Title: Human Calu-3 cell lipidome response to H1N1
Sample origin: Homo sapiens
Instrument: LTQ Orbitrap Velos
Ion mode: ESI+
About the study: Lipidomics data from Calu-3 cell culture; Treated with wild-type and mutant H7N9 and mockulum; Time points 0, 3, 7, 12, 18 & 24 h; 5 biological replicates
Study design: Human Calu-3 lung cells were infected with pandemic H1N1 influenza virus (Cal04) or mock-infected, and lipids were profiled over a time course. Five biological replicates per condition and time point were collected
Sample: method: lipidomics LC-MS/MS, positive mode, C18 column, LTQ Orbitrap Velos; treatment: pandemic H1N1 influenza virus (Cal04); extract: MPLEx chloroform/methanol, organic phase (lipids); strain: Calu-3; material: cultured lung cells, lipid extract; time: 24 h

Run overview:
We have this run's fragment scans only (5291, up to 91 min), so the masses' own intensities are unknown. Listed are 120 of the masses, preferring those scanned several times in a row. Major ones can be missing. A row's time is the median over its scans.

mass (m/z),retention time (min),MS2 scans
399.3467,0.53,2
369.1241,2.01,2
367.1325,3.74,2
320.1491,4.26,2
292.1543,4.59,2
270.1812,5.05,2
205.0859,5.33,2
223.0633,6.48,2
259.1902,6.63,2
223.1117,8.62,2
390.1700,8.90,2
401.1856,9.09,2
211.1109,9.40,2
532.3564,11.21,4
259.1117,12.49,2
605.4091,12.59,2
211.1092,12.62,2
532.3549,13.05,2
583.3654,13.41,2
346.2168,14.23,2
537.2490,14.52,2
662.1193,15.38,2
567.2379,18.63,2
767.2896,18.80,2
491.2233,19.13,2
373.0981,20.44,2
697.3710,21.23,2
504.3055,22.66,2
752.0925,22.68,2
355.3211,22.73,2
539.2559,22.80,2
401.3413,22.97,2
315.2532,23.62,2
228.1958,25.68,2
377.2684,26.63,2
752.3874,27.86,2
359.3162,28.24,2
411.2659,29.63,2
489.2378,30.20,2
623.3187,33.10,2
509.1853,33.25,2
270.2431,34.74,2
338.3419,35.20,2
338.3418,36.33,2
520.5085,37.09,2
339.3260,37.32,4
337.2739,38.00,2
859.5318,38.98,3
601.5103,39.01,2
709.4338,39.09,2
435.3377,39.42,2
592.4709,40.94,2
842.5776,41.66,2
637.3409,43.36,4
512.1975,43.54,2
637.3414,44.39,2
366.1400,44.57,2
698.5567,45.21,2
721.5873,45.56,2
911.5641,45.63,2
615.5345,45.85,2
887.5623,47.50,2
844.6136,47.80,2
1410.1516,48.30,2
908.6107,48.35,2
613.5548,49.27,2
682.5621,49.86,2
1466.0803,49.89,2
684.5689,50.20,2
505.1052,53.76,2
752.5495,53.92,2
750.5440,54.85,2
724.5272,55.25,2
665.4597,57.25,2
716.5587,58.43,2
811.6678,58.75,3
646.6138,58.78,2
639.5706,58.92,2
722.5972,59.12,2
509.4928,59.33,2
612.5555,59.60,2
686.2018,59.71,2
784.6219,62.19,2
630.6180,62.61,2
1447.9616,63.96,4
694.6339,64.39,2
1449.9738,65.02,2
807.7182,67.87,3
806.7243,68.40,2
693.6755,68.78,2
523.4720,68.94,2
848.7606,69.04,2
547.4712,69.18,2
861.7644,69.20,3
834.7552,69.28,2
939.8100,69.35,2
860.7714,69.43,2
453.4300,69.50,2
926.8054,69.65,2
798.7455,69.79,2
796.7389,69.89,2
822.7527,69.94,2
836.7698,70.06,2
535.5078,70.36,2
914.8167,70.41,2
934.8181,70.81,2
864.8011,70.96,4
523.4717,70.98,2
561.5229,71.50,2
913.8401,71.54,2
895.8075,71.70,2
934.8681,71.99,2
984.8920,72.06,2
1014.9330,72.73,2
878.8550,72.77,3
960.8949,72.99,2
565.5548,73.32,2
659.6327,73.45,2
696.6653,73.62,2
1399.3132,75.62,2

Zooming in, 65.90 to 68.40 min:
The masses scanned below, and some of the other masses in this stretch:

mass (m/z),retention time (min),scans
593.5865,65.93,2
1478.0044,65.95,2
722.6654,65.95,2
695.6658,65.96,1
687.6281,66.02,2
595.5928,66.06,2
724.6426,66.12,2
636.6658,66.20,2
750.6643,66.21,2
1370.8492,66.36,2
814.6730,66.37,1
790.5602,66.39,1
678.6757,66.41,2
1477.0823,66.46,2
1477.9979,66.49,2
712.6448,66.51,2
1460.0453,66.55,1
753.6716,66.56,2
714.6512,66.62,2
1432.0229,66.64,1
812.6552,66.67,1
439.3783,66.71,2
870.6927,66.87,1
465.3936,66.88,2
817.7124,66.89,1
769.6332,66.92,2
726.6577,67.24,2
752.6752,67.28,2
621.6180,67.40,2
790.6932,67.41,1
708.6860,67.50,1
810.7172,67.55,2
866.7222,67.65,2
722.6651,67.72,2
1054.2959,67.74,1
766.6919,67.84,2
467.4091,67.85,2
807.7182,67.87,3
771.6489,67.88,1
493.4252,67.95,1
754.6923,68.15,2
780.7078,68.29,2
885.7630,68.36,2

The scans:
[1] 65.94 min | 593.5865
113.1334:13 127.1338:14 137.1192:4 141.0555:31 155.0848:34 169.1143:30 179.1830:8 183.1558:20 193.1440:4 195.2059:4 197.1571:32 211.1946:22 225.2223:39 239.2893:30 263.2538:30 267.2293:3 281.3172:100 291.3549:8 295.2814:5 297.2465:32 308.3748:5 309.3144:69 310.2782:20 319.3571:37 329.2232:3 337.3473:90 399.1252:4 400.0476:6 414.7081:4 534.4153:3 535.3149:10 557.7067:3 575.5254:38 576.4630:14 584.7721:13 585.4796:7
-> Tentative composition C39H77O3+.

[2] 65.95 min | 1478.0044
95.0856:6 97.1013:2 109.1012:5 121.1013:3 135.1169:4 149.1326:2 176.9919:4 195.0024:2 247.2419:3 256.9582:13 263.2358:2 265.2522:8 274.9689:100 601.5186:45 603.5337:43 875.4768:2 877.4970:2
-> Tentatively the lipid CL 72:5 (C81H148O17P2, [M+Na]+). Confidence 0.58.
Peak assignments: 95.0856 C7H11+; 109.1012 C8H13+; 135.1169 C10H15+; 256.9582 C3H8NaO8P2+; 265.2522 C18H33O+; 274.9689 C3H10NaO9P2+

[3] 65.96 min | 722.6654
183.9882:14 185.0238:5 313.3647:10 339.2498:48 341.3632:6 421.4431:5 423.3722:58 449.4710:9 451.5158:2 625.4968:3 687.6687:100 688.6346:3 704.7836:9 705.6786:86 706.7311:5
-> Ion formula C45H88NO5+; adduct and structure open. This scan alone may not settle the call. Some main peaks are unassigned, so the spectrum may be mixed.

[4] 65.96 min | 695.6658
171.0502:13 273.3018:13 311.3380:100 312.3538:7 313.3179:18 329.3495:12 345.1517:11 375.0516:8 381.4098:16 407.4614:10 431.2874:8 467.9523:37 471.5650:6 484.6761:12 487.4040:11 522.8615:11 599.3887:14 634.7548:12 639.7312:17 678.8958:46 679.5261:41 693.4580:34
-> Tentative composition C43H87N2O4+. This ion alone may not settle the call.

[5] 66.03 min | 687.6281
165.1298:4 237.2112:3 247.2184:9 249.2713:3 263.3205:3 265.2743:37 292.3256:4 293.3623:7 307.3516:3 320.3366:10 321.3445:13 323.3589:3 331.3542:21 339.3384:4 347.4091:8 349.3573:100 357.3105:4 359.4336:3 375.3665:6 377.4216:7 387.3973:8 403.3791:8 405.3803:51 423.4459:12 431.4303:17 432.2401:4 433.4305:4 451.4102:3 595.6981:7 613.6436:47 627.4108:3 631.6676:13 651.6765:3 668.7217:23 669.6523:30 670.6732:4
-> Ion formula C45H83O4+; adduct and structure open. This scan alone may not settle the call.

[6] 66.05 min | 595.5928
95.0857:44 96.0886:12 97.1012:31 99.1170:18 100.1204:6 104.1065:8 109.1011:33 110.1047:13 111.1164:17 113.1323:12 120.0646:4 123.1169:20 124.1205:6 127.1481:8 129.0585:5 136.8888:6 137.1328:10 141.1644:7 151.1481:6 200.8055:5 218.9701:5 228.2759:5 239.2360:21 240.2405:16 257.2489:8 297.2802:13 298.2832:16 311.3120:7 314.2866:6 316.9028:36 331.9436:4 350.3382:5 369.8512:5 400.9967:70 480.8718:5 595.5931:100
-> Low-mass fragments fit 151.1481 C11H19+, 141.1644 C10H21+, 137.1328 C10H17+, 127.1481 C9H19+, 123.1169 C9H15+, 120.0646 C4H10NO3+, 113.1323 C8H17+, 111.1164 C8H15+, 109.1011 C8H13+, 104.1065 C5H14NO+, 99.1170 C7H15+, 97.1012 C7H13+, 95.0857 C7H11+. No formula scored well. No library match.

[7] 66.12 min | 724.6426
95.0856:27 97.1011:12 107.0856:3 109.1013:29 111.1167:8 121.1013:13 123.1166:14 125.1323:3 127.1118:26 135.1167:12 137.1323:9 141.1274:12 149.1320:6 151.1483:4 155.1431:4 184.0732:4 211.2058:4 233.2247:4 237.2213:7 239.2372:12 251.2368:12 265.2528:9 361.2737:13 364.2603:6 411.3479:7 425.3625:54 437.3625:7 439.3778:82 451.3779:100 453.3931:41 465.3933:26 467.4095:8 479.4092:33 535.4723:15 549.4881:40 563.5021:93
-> Level 3: TG 41:1 | C44H82O6 | [M+NH4]+.
Peak assignments: 95.0856 C7H11+; 97.1011 C7H13+; 109.1013 C8H13+; 111.1167 C8H15+; 121.1013 C9H13+; 123.1166 C9H15+; 127.1118 C8H15O+; 135.1167 C10H15+; 137.1323 C10H17+; 141.1274 C9H17O+; 149.1320 C11H17+; 151.1483 C11H19+; 211.2058 C14H27O+; 237.2213 C16H29O+; 239.2372 C16H31O+; 251.2368 C17H31O+; 265.2528 C18H33O+; 361.2737 C23H37O3+; 411.3479 C25H47O4+; 425.3625 C26H49O4+; 437.3625 C27H49O4+; 439.3778 C27H51O4+; 451.3779 C28H51O4+; 453.3931 C28H53O4+; 465.3933 C29H53O4+; 467.4095 C29H55O4+; 479.4092 C30H55O4+; 535.4723 C34H63O4+ loss of C10H23NO2; 549.4881 C35H65O4+ loss of C9H21NO2; 563.5021 C36H67O4+ loss of C8H19NO2

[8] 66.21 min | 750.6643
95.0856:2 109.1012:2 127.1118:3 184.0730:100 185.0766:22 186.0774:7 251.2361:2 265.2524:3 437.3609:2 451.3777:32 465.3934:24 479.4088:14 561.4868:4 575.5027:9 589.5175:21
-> triacylglycerol; TG 43:2; C46H84O6; [M+NH4]+.
Peak assignments: 451.3777 C28H51O4+; 465.3934 C29H53O4+; 479.4088 C30H55O4+; 561.4868 C36H65O4+ loss of C10H23NO2; 575.5027 C37H67O4+ loss of C9H21NO2; 589.5175 C38H69O4+ loss of C8H19NO2

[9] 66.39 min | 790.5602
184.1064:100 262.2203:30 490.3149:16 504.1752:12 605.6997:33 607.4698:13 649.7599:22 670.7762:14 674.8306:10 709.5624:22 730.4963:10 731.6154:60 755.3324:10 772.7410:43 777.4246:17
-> Tentative composition C42H81NO10P+. This scan alone may not settle the call.

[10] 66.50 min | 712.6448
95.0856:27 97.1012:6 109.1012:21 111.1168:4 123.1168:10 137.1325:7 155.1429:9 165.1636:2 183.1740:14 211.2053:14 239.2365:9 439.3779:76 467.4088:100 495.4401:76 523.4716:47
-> triacylglycerol; TG 40:0; C43H82O6; [M+NH4]+.
Peak assignments: 95.0856 C7H11+; 97.1012 C7H13+; 109.1012 C8H13+; 111.1168 C8H15+; 123.1168 C9H15+; 137.1325 C10H17+; 155.1429 C10H19O+; 183.1740 C12H23O+; 211.2053 C14H27O+; 239.2365 C16H31O+; 439.3779 C27H51O4+; 467.4088 C29H55O4+; 495.4401 C31H59O4+; 523.4716 C33H63O4+ loss of C10H23NO2

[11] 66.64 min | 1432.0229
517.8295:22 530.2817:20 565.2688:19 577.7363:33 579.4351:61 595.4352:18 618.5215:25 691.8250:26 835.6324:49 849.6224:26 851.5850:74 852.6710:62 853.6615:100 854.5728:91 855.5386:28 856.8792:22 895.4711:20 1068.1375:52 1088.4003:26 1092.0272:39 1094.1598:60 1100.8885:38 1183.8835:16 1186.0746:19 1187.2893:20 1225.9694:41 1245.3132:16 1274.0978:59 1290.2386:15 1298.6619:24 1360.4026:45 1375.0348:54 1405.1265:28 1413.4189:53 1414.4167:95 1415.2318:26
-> Tentative composition C77H150NaO17P2+. Some main peaks are unassigned, so the spectrum may be mixed.

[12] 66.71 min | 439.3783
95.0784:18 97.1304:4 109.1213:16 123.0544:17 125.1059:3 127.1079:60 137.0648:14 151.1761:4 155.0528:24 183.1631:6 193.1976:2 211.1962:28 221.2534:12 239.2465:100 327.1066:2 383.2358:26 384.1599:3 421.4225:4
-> Tentative composition C27H51O4+. This scan alone may not settle the call.

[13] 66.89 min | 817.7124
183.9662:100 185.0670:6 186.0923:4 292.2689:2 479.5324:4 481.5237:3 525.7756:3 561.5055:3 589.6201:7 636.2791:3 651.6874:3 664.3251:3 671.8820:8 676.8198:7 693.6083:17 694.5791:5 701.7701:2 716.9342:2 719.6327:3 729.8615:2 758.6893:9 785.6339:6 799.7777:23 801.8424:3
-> Tentative composition C47H98N2O6P+. This scan alone may not settle the call.

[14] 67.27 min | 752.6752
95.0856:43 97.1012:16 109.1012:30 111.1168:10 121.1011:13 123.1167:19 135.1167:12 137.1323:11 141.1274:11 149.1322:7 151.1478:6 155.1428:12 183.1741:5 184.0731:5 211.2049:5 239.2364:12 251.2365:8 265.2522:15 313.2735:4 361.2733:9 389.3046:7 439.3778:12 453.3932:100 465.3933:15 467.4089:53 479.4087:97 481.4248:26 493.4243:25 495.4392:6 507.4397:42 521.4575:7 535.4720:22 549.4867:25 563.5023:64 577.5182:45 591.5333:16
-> [M+NH4]+ of TG 43:1, C46H86O6 (rule-based lipid annotation).
Peak assignments: 95.0856 C7H11+; 97.1012 C7H13+; 109.1012 C8H13+; 111.1168 C8H15+; 121.1011 C9H13+; 123.1167 C9H15+; 135.1167 C10H15+; 137.1323 C10H17+; 141.1274 C9H17O+; 149.1322 C11H17+; 151.1478 C11H19+; 155.1428 C10H19O+; 183.1741 C12H23O+; 211.2049 C14H27O+; 239.2364 C16H31O+; 251.2365 C17H31O+; 265.2522 C18H33O+; 313.2735 C19H37O3+; 361.2733 C23H37O3+; 389.3046 C25H41O3+; 439.3778 C27H51O4+; 453.3932 C28H53O4+; 465.3933 C29H53O4+; 467.4089 C29H55O4+; 479.4087 C30H55O4+; 481.4248 C30H57O4+; 493.4243 C31H57O4+; 495.4392 C31H59O4+; 507.4397 C32H59O4+; 521.4575 C33H61O4+; 535.4720 C34H63O4+; 549.4867 C35H65O4+; 563.5023 C36H67O4+ loss of C10H23NO2; 577.5182 C37H69O4+ loss of C9H21NO2; 591.5333 C38H71O4+ loss of C8H19NO2

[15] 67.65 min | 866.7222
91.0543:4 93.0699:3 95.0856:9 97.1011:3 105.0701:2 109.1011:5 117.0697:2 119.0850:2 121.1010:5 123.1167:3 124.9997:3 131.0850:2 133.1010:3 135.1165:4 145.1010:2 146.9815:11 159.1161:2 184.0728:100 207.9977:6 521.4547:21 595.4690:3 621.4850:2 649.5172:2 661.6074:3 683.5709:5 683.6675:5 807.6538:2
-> Lipid: TG 52:7 (C55H92O6, [M+NH4]+).
Peak assignments: 95.0856 C7H11+; 109.1011 C8H13+; 121.1010 C9H13+; 135.1165 C10H15+; 521.4547 C33H61O4+; 683.6675 C47H87O2+ loss of C8H9NO4

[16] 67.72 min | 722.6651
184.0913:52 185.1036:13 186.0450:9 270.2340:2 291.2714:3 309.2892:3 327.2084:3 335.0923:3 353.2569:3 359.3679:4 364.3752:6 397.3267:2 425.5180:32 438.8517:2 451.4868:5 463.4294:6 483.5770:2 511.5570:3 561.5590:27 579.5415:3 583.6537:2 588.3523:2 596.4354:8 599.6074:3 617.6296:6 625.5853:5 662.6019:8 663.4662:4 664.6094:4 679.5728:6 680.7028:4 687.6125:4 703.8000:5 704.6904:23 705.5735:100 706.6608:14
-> Ion formula C45H88NO5+; adduct and structure open. This scan alone may not settle the call. Some main peaks are unassigned, so the spectrum may be mixed.

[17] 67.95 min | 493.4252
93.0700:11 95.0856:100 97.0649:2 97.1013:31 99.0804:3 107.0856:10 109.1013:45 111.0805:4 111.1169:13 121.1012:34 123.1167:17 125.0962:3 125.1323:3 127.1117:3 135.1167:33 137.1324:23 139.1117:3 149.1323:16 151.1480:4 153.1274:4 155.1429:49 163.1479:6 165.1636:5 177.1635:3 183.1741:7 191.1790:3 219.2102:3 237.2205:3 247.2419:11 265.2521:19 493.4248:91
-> Ion formula C31H57O4+; adduct and structure open. Confidence 0.98.
Peak assignments: 93.0700 C7H9+; 95.0856 C7H11+; 97.1013 C7H13+; 107.0856 C8H11+; 109.1013 C8H13+; 111.1169 C8H15+; 121.1012 C9H13+; 123.1167 C9H15+; 135.1167 C10H15+; 137.1324 C10H17+; 149.1323 C11H17+; 151.1480 C11H19+; 155.1429 C10H19O+; 163.1479 C12H19+; 165.1636 C12H21+; 183.1741 C12H23O+; 247.2419 C18H31+; 265.2521 C18H33O+; 493.4248 C31H57O4+ precursor

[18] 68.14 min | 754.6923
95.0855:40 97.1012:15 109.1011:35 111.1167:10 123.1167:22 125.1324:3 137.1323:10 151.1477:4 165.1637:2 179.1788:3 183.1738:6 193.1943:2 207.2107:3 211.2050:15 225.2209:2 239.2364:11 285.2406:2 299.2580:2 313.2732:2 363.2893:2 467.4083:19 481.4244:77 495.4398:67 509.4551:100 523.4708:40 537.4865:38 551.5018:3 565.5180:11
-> [M+NH4]+ of TG 43:0, C46H88O6 (rule-based lipid annotation). Sum composition; the individual chains are not resolved.
Peak assignments: 95.0855 C7H11+; 97.1012 C7H13+; 109.1011 C8H13+; 111.1167 C8H15+; 123.1167 C9H15+; 137.1323 C10H17+; 151.1477 C11H19+; 183.1738 C12H23O+; 211.2050 C14H27O+; 239.2364 C16H31O+; 467.4083 C29H55O4+; 481.4244 C30H57O4+; 495.4398 C31H59O4+; 509.4551 C32H61O4+; 523.4708 C33H63O4+; 537.4865 C34H65O4+; 565.5180 C36H69O4+ loss of C10H23NO2

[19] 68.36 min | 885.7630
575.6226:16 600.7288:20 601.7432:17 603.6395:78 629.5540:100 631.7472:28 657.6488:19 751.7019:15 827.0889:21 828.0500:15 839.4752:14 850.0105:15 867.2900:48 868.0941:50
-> Tentative composition C55H101N2O6+. This ion alone may not settle the call.

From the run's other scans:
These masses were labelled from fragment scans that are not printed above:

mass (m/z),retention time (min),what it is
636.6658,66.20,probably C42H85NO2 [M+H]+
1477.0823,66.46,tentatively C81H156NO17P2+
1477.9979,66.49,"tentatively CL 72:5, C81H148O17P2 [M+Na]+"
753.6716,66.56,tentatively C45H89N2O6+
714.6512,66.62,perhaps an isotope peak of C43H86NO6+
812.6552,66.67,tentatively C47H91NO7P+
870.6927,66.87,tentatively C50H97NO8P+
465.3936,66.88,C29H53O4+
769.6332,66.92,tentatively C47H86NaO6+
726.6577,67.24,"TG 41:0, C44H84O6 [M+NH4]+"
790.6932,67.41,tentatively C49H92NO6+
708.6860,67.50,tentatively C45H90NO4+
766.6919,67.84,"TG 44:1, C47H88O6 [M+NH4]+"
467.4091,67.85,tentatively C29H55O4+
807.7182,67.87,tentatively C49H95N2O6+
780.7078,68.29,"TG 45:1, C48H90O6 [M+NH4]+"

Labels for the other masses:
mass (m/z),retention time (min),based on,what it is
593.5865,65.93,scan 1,tentatively C39H77O3+
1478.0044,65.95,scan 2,"tentatively CL 72:5, C81H148O17P2 [M+Na]+"
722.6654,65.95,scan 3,probably C45H88NO5+ (the spectrum may be mixed)
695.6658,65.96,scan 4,tentatively C43H87N2O4+
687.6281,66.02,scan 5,probably C45H83O4+
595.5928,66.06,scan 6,unknown
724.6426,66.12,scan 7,"TG 41:1, C44H82O6 [M+NH4]+"
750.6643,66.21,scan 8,"TG 43:2, C46H84O6 [M+NH4]+"
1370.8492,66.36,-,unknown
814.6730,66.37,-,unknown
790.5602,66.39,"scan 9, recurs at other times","tentatively C42H81NO10P+ (perhaps background, or a peak's tail)"
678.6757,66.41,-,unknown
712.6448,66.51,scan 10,"TG 40:0, C43H82O6 [M+NH4]+"
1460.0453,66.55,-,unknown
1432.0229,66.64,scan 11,tentatively C77H150NaO17P2+ (the spectrum may be mixed)
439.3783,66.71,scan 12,tentatively C27H51O4+
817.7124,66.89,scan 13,tentatively C47H98N2O6P+
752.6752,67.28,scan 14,"TG 43:1, C46H86O6 [M+NH4]+"
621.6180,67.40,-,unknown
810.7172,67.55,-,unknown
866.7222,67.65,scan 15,"TG 52:7, C55H92O6 [M+NH4]+"
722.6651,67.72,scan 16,probably C45H88NO5+ (the spectrum may be mixed)
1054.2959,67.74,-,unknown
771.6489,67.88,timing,probably [M+Na]+ of the molecule that gives 766.6919 (TG 44:1)
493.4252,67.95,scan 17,C31H57O4+
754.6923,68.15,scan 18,"TG 43:0, C46H88O6 [M+NH4]+"
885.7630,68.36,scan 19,tentatively C55H101N2O6+

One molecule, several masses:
- At 67.84 min, 2 masses probably come from one molecule, TG 44:1 (C47H88O6): 766.6919 [M+NH4]+ and 771.6489 [M+Na]+.